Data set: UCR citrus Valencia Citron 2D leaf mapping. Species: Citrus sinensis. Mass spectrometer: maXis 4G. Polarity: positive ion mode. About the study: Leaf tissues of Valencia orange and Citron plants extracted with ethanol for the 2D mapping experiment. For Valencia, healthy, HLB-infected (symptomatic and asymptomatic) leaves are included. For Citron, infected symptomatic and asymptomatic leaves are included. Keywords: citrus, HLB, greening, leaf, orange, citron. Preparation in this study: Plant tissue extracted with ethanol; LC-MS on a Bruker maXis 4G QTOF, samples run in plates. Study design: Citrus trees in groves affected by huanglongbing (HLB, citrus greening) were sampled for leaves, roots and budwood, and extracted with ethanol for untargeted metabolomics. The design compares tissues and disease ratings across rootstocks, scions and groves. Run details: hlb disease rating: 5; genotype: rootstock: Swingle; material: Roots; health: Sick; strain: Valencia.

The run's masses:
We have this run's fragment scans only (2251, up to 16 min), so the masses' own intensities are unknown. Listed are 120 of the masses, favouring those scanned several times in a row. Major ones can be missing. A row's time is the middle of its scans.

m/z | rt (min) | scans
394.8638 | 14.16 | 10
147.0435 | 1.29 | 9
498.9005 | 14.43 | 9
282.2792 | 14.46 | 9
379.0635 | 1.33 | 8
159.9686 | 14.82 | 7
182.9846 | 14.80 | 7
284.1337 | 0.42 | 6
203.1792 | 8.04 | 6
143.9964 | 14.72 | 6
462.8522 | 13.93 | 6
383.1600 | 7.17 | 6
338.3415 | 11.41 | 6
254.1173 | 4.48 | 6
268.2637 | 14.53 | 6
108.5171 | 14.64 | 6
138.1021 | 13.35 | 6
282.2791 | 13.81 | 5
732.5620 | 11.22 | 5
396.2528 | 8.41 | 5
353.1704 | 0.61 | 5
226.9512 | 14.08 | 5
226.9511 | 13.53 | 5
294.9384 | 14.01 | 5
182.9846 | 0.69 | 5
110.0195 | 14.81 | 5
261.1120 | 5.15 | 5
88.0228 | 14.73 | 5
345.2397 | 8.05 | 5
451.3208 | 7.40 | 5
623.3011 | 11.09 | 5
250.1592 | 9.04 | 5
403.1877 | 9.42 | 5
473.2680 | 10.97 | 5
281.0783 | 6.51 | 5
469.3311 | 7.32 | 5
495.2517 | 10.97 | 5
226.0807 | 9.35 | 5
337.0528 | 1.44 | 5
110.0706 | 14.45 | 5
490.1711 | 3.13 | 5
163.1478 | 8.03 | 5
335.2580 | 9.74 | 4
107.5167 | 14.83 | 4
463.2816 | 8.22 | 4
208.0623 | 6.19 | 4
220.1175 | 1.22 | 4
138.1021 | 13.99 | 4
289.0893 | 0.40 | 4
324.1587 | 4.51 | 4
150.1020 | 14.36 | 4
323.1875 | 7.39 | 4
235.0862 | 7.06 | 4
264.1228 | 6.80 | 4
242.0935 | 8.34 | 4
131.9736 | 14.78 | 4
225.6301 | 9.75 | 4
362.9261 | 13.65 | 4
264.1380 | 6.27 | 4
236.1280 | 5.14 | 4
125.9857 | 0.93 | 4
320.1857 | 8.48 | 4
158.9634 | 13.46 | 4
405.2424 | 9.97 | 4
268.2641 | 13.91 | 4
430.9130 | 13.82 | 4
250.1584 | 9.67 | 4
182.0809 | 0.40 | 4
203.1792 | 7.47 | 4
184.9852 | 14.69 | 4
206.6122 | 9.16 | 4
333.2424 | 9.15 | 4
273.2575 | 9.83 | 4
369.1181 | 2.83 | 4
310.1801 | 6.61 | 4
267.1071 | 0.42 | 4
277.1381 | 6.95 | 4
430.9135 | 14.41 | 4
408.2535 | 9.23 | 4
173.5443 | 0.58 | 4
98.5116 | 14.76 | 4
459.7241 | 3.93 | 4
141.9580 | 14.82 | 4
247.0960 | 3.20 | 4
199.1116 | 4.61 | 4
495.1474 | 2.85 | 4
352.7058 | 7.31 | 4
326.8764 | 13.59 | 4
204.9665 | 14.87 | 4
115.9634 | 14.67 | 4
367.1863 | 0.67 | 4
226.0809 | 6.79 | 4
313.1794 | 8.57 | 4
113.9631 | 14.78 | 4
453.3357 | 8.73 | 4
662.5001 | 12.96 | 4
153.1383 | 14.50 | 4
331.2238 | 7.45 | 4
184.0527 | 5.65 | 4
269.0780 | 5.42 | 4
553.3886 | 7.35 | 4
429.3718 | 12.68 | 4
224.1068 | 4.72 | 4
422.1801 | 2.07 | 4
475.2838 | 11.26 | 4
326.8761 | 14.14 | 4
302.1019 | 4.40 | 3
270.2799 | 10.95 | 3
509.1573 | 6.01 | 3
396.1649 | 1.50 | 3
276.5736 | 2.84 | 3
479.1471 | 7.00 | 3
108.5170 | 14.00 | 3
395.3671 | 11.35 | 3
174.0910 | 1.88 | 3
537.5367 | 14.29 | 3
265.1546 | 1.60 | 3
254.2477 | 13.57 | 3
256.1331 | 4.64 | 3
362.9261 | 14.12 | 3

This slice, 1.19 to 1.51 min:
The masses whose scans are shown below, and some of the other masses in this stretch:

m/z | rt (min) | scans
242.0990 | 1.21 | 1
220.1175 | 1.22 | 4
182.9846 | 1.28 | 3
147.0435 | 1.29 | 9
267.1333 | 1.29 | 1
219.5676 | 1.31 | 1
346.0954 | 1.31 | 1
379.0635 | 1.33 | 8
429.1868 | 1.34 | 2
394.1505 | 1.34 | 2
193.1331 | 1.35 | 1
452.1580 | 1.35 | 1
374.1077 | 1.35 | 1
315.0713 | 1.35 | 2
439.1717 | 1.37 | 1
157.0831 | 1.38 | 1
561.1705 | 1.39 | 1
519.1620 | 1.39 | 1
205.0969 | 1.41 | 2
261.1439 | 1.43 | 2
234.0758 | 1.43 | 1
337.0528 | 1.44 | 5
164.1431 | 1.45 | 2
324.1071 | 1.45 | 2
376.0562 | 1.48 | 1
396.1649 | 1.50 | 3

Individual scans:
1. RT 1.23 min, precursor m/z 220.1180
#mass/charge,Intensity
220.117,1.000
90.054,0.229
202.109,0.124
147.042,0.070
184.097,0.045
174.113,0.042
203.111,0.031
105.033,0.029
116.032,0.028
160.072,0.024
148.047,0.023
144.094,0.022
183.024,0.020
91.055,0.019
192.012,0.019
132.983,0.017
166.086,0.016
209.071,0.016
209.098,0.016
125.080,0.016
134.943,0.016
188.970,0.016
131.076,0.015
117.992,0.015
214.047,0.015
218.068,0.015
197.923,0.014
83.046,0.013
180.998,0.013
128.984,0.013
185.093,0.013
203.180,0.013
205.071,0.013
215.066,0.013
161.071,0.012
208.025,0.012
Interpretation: Likely formula C9H17NO5 ([M+H]+, ion C9H18NO5+).
Assigned peaks: 90.054 C3H8NO2+ (loss of C6H10O3) | 105.033 C7H5O+ | 166.086 C9H12NO2+ (loss of 3 H2O) | 174.113 C8H16NO3+ (loss of CH2O2) | 184.097 C9H14NO3+ (loss of 2 H2O) | 220.117 C9H18NO5+ precursor
Ranked candidates for C9H17NO5 [M+H]+: pantothenic acid, CC(C)(CO)C(O)C(=O)NCCC(=O)O (0.32) | 2-[(2,4-dihydroxy-3-methylpentanoyl)amino]propanoic acid, CC(NC(=O)C(O)C(C)C(C)O)C(=O)O (0.03) | something else (0.65)

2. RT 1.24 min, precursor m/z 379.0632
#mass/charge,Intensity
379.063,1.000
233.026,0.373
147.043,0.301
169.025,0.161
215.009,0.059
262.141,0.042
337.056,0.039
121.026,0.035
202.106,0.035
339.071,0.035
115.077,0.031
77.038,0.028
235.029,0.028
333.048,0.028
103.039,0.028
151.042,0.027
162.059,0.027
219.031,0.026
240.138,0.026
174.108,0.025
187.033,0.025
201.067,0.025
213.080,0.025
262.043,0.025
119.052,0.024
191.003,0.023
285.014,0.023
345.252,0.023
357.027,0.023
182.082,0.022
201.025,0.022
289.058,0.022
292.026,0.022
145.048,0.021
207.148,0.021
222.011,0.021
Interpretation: Tentative composition C15H16NaO10+.
Assigned peaks: 77.038 C6H5+ | 103.039 C4H7O3+ | 121.026 C5H6NaO2+ | 147.043 C9H7O2+ | 169.025 C9H6NaO2+ | 337.056 C15H13O9+ | 339.071 C15H15O9+ (loss of HNaO) | 379.063 C15H16NaO10+ precursor
Ranked candidates for C15H16O10 [M+Na]+: Coumaroyl + C6H9O8, O=C(C=Cc1ccc(O)cc1)OC(C(=O)O)C(O)C(O)C(O)C(=O)O (0.15) | something else (0.85)

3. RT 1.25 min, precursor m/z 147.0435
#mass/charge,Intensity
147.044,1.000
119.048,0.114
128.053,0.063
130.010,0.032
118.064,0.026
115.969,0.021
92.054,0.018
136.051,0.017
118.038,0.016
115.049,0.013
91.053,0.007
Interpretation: Tentative composition C9H7O2+.

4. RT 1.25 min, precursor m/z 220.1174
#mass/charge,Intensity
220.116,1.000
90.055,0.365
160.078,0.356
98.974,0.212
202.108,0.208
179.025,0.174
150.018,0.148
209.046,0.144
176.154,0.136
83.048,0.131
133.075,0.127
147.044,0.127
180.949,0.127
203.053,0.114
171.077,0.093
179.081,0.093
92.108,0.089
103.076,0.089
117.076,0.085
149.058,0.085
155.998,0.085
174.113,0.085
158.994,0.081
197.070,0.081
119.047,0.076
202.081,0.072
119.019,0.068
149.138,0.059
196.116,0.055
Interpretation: Tentative composition C9H18NO5+.

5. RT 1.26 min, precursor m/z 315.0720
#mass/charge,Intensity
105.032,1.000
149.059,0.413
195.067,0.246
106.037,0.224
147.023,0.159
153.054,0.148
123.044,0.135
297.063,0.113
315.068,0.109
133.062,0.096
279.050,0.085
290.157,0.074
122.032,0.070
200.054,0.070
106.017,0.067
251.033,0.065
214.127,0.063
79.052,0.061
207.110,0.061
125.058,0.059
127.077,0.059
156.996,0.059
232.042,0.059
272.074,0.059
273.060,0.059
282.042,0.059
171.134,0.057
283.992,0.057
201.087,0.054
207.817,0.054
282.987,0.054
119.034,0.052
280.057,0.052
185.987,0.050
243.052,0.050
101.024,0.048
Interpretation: Tentatively 2-benzoyloxy-3,4,5-trihydroxyhexanedioic acid, O=C(OC(C(=O)O)C(O)C(O)C(O)C(=O)O)c1ccccc1 (C13H14O9, [M+H]+). This scan alone may not settle the call.
Assigned peaks: 101.024 C4H5O3+ | 105.032 C7H5O+ | 119.034 C4H7O4+ (loss of C9H8O5) | 123.044 C7H7O2+ (loss of C6H8O7) | 125.058 C7H9O2+ (loss of C6H6O7) | 149.059 C9H9O2+ (loss of C4H6O7) | 153.054 C8H9O3+ (loss of C5H6O6) | 273.060 C11H13O8+ (loss of C2H2O) | 279.050 C13H11O7+ (loss of 2 H2O) | 315.068 C13H15O9+ precursor
Ranked candidates for C13H14O9 [M+H]+: 2-benzoyloxy-3,4,5-trihydroxyhexanedioic acid, O=C(OC(C(=O)O)C(O)C(O)C(O)C(=O)O)c1ccccc1 (0.59) | something else (0.41)

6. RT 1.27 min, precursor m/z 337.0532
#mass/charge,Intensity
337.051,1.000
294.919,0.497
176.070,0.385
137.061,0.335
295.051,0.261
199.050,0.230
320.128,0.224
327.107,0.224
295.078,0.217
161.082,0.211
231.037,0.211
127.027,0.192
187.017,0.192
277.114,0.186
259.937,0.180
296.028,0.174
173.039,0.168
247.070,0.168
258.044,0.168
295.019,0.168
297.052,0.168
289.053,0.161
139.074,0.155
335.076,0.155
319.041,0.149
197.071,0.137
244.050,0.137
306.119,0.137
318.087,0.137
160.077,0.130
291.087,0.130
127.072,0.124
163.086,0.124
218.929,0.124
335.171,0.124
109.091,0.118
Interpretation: Comes out with scan 5, and together they fit one molecule, C13H14O9, as [M+H]+ there and [M+Na]+ here. The ion is then C13H14NaO9+.

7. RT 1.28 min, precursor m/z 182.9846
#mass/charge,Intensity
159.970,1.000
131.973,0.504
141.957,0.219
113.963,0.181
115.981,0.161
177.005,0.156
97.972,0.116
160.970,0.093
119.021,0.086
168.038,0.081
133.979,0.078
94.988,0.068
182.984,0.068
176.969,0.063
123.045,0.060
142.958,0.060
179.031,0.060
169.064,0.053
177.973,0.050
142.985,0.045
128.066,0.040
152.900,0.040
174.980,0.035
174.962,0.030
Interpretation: Reads as inorganic or metal-containing ion.

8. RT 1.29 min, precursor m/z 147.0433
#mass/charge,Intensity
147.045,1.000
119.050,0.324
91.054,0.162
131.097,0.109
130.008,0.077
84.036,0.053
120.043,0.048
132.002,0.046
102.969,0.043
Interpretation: Composition C9H7O2+; not identified further. This scan alone may not settle the call.
Assigned peaks: 91.054 C7H7+ (loss of C2O2) | 119.050 C8H7O+ (loss of CO) | 147.045 C9H7O2+ precursor

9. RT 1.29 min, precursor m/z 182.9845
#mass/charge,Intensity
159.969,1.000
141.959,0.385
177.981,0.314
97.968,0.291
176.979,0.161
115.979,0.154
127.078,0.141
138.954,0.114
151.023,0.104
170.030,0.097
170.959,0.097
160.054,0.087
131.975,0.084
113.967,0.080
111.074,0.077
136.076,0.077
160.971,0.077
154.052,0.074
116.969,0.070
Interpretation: Reads as inorganic or metal-containing ion.

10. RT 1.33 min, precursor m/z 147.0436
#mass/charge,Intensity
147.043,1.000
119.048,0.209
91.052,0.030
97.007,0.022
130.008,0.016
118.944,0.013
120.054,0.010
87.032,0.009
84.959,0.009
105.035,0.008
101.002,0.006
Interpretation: Composition C9H7O2+; not identified further. This scan alone may not settle the call.
Assigned peaks: 119.048 C8H7O+ (loss of CO) | 147.043 C9H7O2+ precursor

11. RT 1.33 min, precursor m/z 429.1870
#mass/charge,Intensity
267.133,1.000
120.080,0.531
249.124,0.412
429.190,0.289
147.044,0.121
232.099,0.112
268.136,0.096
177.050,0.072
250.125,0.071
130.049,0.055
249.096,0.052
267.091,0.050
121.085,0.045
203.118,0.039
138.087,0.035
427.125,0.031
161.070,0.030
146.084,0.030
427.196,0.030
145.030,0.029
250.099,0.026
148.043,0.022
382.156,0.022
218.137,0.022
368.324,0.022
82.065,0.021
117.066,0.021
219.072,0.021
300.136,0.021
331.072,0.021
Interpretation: Likely formula C19H28N2O9 ([M+H]+, ion C19H29N2O9+).
Assigned peaks: 120.080 C8H10N+ | 130.049 C5H8NO3+ | 147.044 C9H7O2+ | 177.050 C5H9N2O5+ | 249.096 C10H17O7+ (loss of C9H12N2O2) | 249.124 C13H17N2O3+ (loss of C6H12O6) | 267.133 C13H19N2O4+ (loss of C6H10O5) | 429.190 C19H29N2O9+ precursor

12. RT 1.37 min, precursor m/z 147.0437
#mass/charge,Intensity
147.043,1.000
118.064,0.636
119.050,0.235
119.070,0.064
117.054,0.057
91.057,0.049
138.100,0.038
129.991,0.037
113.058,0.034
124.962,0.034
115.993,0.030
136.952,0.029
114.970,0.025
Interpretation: Tentative composition C9H7O2+.

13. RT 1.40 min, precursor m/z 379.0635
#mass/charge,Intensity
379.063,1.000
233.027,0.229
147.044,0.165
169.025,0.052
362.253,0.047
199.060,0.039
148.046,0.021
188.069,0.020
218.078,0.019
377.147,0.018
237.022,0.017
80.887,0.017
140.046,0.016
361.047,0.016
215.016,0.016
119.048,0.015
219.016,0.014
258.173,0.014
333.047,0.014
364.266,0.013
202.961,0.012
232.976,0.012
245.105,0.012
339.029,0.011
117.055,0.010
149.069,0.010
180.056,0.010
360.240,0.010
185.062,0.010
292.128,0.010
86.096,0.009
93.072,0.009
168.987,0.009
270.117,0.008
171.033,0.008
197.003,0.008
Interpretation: Tentative composition C15H16NaO10+.
Assigned peaks: 117.055 C5H9O3+ | 119.048 C8H7O+ | 147.044 C9H7O2+ | 169.025 C9H6NaO2+ | 199.060 C9H11O5+ (loss of C6H5NaO5) | 339.029 C12H12NaO10+ (loss of C3H4) | 379.063 C15H16NaO10+ precursor
Ranked candidates for C15H16O10 [M+Na]+: Coumaroyl + C6H9O8, O=C(C=Cc1ccc(O)cc1)OC(C(=O)O)C(O)C(O)C(O)C(=O)O (0.13) | something else (0.87)

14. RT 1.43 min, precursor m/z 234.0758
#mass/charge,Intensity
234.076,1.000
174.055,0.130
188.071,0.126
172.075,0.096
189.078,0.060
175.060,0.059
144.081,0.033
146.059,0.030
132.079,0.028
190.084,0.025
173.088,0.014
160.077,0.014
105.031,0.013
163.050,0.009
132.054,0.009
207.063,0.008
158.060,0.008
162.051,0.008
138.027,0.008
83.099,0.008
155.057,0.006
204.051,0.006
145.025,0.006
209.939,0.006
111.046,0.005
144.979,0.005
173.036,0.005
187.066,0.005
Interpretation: Likely formula C12H11NO4 ([M+H]+, ion C12H12NO4+).
Assigned peaks: 144.081 C10H10N+ (loss of C2H2O4) | 146.059 C9H8NO+ (loss of C3H4O3) | 158.060 C10H8NO+ (loss of C2H4O3) | 172.075 C11H10NO+ (loss of CH2O3) | 174.055 C10H8NO2+ (loss of C2H4O2) | 188.071 C11H10NO2+ (loss of CH2O2) | 190.084 C11H12NO2+ (loss of CO2) | 207.063 C11H11O4+ (loss of HCN) | 234.076 C12H12NO4+ precursor

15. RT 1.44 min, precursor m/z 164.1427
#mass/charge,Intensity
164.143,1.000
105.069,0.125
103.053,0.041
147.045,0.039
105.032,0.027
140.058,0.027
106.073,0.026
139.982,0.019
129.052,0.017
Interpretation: Tentative composition C11H18N+.

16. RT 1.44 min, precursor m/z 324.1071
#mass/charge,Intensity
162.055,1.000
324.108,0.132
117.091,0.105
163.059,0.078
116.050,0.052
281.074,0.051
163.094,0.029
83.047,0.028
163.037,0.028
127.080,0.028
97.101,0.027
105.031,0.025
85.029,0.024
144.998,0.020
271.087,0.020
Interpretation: Likely formula C15H17NO7 ([M+H]+, ion C15H18NO7+).
Assigned peaks: 116.050 C8H6N+ | 117.091 C6H13O2+ | 162.055 C9H8NO2+ (loss of C6H10O5) | 324.108 C15H18NO7+ precursor

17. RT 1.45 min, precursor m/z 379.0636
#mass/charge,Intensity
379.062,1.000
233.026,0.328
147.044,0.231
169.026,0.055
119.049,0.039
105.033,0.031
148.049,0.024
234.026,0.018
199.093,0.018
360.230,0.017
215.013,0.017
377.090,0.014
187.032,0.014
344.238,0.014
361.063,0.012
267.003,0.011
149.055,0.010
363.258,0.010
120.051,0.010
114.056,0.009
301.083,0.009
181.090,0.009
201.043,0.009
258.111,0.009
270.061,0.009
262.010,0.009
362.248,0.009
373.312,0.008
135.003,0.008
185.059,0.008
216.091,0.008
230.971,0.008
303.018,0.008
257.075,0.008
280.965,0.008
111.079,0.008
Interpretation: Tentatively Coumaroyl + C6H9O8, O=C(C=Cc1ccc(O)cc1)OC(C(=O)O)C(O)C(O)C(O)C(=O)O (C15H16O10, [M+Na]+).
Assigned peaks: 105.033 C7H5O+ | 119.049 C8H7O+ | 147.044 C9H7O2+ | 169.026 C9H6NaO2+ | 233.026 C6H10NaO8+ (loss of C9H6O2) | 379.062 C15H16NaO10+ precursor
Ranked candidates for C15H16O10 [M+Na]+: Coumaroyl + C6H9O8, O=C(C=Cc1ccc(O)cc1)OC(C(=O)O)C(O)C(O)C(O)C(=O)O (0.63) | something else (0.37)

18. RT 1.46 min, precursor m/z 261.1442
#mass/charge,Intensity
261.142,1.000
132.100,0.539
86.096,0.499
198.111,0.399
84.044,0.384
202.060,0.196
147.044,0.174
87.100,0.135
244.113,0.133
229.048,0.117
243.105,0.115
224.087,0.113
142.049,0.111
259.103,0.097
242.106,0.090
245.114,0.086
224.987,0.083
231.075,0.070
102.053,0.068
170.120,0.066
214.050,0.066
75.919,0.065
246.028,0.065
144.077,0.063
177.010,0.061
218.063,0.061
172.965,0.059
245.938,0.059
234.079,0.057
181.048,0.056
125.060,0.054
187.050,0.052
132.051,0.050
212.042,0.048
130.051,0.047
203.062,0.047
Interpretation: Tentatively gamma-Glutamylleucine, CC(C)CC(NC(=O)CCC(N)C(=O)O)C(=O)O or a related isomer (C11H20N2O5, [M+H]+). Class: Carboxylic acids and derivatives.
Assigned peaks: 84.044 C4H6NO+ (loss of C7H15NO4) | 86.096 C5H12N+ (loss of C6H9NO5) | 102.053 C4H8NO2+ (loss of C7H13NO3) | 125.060 C7H9O2+ (loss of C4H12N2O3) | 132.100 C6H14NO2+ (loss of C5H7NO3) | 142.049 C6H8NO3+ (loss of C5H13NO2) | 147.044 C9H7O2+ | 198.111 C10H16NO3+ (loss of CH5NO2) | 245.114 C10H17N2O5+ (loss of CH4) | 261.142 C11H21N2O5+ precursor
Ranked candidates for C11H20N2O5 [M+H]+: gamma-Glutamylleucine, CC(C)CC(NC(=O)CCC(N)C(=O)O)C(=O)O (0.31) | gamma-Glu-Ile, CCC(C)C(NC(=O)CCC(N)C(=O)O)C(=O)O (0.22) | Glu-Leu, CC(C)CC(NC(=O)C(N)CCC(=O)O)C(=O)O (0.04) | something else (0.43)

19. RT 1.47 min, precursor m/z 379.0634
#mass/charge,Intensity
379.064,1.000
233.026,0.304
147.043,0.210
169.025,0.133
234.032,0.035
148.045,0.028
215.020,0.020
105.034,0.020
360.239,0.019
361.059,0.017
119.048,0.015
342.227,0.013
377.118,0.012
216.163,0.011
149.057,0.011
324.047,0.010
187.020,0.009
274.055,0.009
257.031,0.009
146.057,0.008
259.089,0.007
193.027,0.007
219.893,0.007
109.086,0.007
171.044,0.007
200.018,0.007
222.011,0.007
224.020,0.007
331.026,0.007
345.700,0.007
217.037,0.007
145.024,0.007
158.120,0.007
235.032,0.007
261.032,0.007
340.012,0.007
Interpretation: Tentatively Coumaroyl + C6H9O8, O=C(C=Cc1ccc(O)cc1)OC(C(=O)O)C(O)C(O)C(O)C(=O)O (C15H16O10, [M+Na]+).
Assigned peaks: 105.034 C7H5O+ | 119.048 C8H7O+ | 147.043 C9H7O2+ | 169.025 C9H6NaO2+ | 233.026 C6H10NaO8+ (loss of C9H6O2) | 379.064 C15H16NaO10+ precursor
Ranked candidates for C15H16O10 [M+Na]+: Coumaroyl + C6H9O8, O=C(C=Cc1ccc(O)cc1)OC(C(=O)O)C(O)C(O)C(O)C(=O)O (0.64) | something else (0.36)

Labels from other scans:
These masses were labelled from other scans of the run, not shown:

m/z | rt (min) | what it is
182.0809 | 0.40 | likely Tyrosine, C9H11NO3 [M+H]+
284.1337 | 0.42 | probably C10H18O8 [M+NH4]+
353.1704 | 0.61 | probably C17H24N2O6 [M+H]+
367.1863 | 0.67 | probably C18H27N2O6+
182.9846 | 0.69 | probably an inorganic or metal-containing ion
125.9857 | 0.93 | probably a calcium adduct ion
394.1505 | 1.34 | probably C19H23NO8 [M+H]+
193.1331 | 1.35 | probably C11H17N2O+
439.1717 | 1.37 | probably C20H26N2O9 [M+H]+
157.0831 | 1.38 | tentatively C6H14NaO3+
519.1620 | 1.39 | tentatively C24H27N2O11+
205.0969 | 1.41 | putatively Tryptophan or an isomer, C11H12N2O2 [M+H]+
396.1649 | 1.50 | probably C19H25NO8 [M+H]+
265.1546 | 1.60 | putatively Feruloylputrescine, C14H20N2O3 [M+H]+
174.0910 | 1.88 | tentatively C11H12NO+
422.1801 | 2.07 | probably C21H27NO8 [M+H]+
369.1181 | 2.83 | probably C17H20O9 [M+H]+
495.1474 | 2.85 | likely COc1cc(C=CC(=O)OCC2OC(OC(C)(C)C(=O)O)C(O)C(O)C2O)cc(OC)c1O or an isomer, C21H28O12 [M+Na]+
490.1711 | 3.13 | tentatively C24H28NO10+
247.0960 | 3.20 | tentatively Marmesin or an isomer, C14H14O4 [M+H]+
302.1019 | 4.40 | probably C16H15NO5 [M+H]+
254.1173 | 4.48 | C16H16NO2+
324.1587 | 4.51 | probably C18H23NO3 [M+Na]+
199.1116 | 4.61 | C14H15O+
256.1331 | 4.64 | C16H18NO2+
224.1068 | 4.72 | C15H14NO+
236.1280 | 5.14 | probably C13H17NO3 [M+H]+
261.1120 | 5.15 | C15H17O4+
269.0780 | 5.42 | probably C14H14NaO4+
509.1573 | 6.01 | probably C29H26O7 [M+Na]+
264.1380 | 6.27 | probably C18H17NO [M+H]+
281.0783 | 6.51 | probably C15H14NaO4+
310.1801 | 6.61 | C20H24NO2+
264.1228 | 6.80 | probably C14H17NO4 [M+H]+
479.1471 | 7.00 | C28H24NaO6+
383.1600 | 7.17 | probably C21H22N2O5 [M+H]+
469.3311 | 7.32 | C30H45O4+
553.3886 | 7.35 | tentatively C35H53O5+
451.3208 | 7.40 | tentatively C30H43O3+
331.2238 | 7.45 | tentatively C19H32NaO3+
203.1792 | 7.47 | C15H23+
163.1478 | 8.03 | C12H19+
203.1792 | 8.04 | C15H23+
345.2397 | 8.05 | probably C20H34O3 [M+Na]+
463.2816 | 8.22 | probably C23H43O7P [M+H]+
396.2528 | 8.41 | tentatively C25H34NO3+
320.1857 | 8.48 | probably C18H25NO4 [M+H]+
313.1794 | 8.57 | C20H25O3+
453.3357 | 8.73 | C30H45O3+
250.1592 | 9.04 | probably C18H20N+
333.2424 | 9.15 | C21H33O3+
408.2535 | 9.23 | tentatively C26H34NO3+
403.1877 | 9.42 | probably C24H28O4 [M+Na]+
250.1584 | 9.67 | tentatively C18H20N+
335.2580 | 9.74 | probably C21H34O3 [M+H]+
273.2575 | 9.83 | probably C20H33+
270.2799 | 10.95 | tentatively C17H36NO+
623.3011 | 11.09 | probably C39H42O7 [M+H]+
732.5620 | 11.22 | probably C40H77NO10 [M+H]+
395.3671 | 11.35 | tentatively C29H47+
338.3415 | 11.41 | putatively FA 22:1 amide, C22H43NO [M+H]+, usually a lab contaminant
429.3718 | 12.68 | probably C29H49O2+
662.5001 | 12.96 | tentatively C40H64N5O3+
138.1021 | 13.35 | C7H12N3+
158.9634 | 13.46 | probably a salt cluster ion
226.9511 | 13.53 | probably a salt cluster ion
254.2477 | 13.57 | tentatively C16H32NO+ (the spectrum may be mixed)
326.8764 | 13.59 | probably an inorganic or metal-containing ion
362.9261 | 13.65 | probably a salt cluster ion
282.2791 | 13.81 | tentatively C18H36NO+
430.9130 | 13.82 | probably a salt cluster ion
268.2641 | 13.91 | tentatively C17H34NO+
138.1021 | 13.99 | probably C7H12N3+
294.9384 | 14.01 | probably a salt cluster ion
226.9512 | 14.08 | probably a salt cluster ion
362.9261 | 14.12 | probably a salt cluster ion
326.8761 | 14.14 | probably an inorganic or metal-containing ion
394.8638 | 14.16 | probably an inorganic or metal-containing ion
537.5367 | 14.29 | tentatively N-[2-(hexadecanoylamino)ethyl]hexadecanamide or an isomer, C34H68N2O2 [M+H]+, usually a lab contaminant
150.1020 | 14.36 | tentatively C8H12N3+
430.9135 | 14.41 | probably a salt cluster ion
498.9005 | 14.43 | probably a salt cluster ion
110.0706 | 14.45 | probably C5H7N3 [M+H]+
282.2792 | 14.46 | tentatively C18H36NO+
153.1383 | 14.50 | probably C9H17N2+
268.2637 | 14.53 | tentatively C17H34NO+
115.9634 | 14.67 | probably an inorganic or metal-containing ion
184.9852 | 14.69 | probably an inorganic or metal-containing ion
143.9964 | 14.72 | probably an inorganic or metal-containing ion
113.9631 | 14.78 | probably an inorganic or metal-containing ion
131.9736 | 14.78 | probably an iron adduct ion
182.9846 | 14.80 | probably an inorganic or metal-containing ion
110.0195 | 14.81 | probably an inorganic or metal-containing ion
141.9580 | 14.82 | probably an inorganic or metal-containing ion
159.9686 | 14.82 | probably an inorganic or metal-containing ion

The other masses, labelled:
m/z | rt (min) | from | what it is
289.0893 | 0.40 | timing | probably [M+Na]+ of the molecule that gives 284.1337 (C10H18O8)
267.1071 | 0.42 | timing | probably [M+H]+ of the molecule that gives 284.1337 (C10H18O8)
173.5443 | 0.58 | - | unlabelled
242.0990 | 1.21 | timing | probably [M+Na]+ of the molecule that gives 220.1175 (C9H17NO5)
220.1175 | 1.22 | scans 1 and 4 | probably C9H17NO5 [M+H]+
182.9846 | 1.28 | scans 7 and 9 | probably an inorganic or metal-containing ion
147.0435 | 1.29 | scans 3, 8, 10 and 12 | tentatively C9H7O2+
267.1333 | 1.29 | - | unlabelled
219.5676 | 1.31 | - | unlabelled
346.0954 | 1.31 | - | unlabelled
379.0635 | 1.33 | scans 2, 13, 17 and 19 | tentatively Coumaroyl + C6H9O8, C15H16O10 [M+Na]+
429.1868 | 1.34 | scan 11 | probably C19H28N2O9 [M+H]+
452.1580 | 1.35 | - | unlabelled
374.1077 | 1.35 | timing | probably [M+NH4]+ of the molecule that gives 379.0635 (tentatively Coumaroyl + C6H9O8)
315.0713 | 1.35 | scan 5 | tentatively 2-benzoyloxy-3,4,5-trihydroxyhexanedioic acid, C13H14O9 [M+H]+
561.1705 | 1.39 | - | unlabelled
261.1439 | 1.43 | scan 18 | tentatively gamma-Glutamylleucine or an isomer, C11H20N2O5 [M+H]+
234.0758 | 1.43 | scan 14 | probably C12H11NO4 [M+H]+
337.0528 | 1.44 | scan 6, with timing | probably [M+Na]+ of the molecule that gives 315.0713 (C13H14O9)
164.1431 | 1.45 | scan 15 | tentatively C11H18N+
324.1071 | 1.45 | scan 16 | probably C15H17NO7 [M+H]+
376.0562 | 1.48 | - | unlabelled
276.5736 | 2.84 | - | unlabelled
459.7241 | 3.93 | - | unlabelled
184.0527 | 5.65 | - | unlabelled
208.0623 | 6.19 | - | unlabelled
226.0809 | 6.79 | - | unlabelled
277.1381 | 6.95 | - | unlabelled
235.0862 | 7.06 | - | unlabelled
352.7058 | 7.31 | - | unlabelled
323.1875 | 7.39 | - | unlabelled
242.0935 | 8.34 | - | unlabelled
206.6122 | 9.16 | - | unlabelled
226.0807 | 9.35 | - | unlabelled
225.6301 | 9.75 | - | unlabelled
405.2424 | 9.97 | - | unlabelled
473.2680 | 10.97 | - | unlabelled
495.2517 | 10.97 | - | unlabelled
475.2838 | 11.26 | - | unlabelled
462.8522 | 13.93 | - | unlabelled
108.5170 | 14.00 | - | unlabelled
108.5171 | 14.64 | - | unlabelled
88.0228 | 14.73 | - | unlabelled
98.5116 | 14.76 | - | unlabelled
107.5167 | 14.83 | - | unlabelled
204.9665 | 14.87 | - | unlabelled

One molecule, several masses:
- At 0.42 min, 3 masses probably come from one molecule, C10H18O8: 284.1337 [M+NH4]+, 267.1071 [M+H]+ and 289.0893 [M+Na]+.
- At 1.22 min, 2 masses probably come from one molecule, C9H17NO5: 220.1175 [M+H]+ and 242.0990 [M+Na]+.
- At 1.33 min, 2 masses probably come from one molecule, tentatively Coumaroyl + C6H9O8 (C15H16O10): 379.0635 [M+Na]+ and 374.1077 [M+NH4]+.
- At 1.35 min, 2 masses probably come from one molecule, tentatively 2-benzoyloxy-3,4,5-trihydroxyhexanedioic acid (C13H14O9): 315.0713 [M+H]+ and 337.0528 [M+Na]+.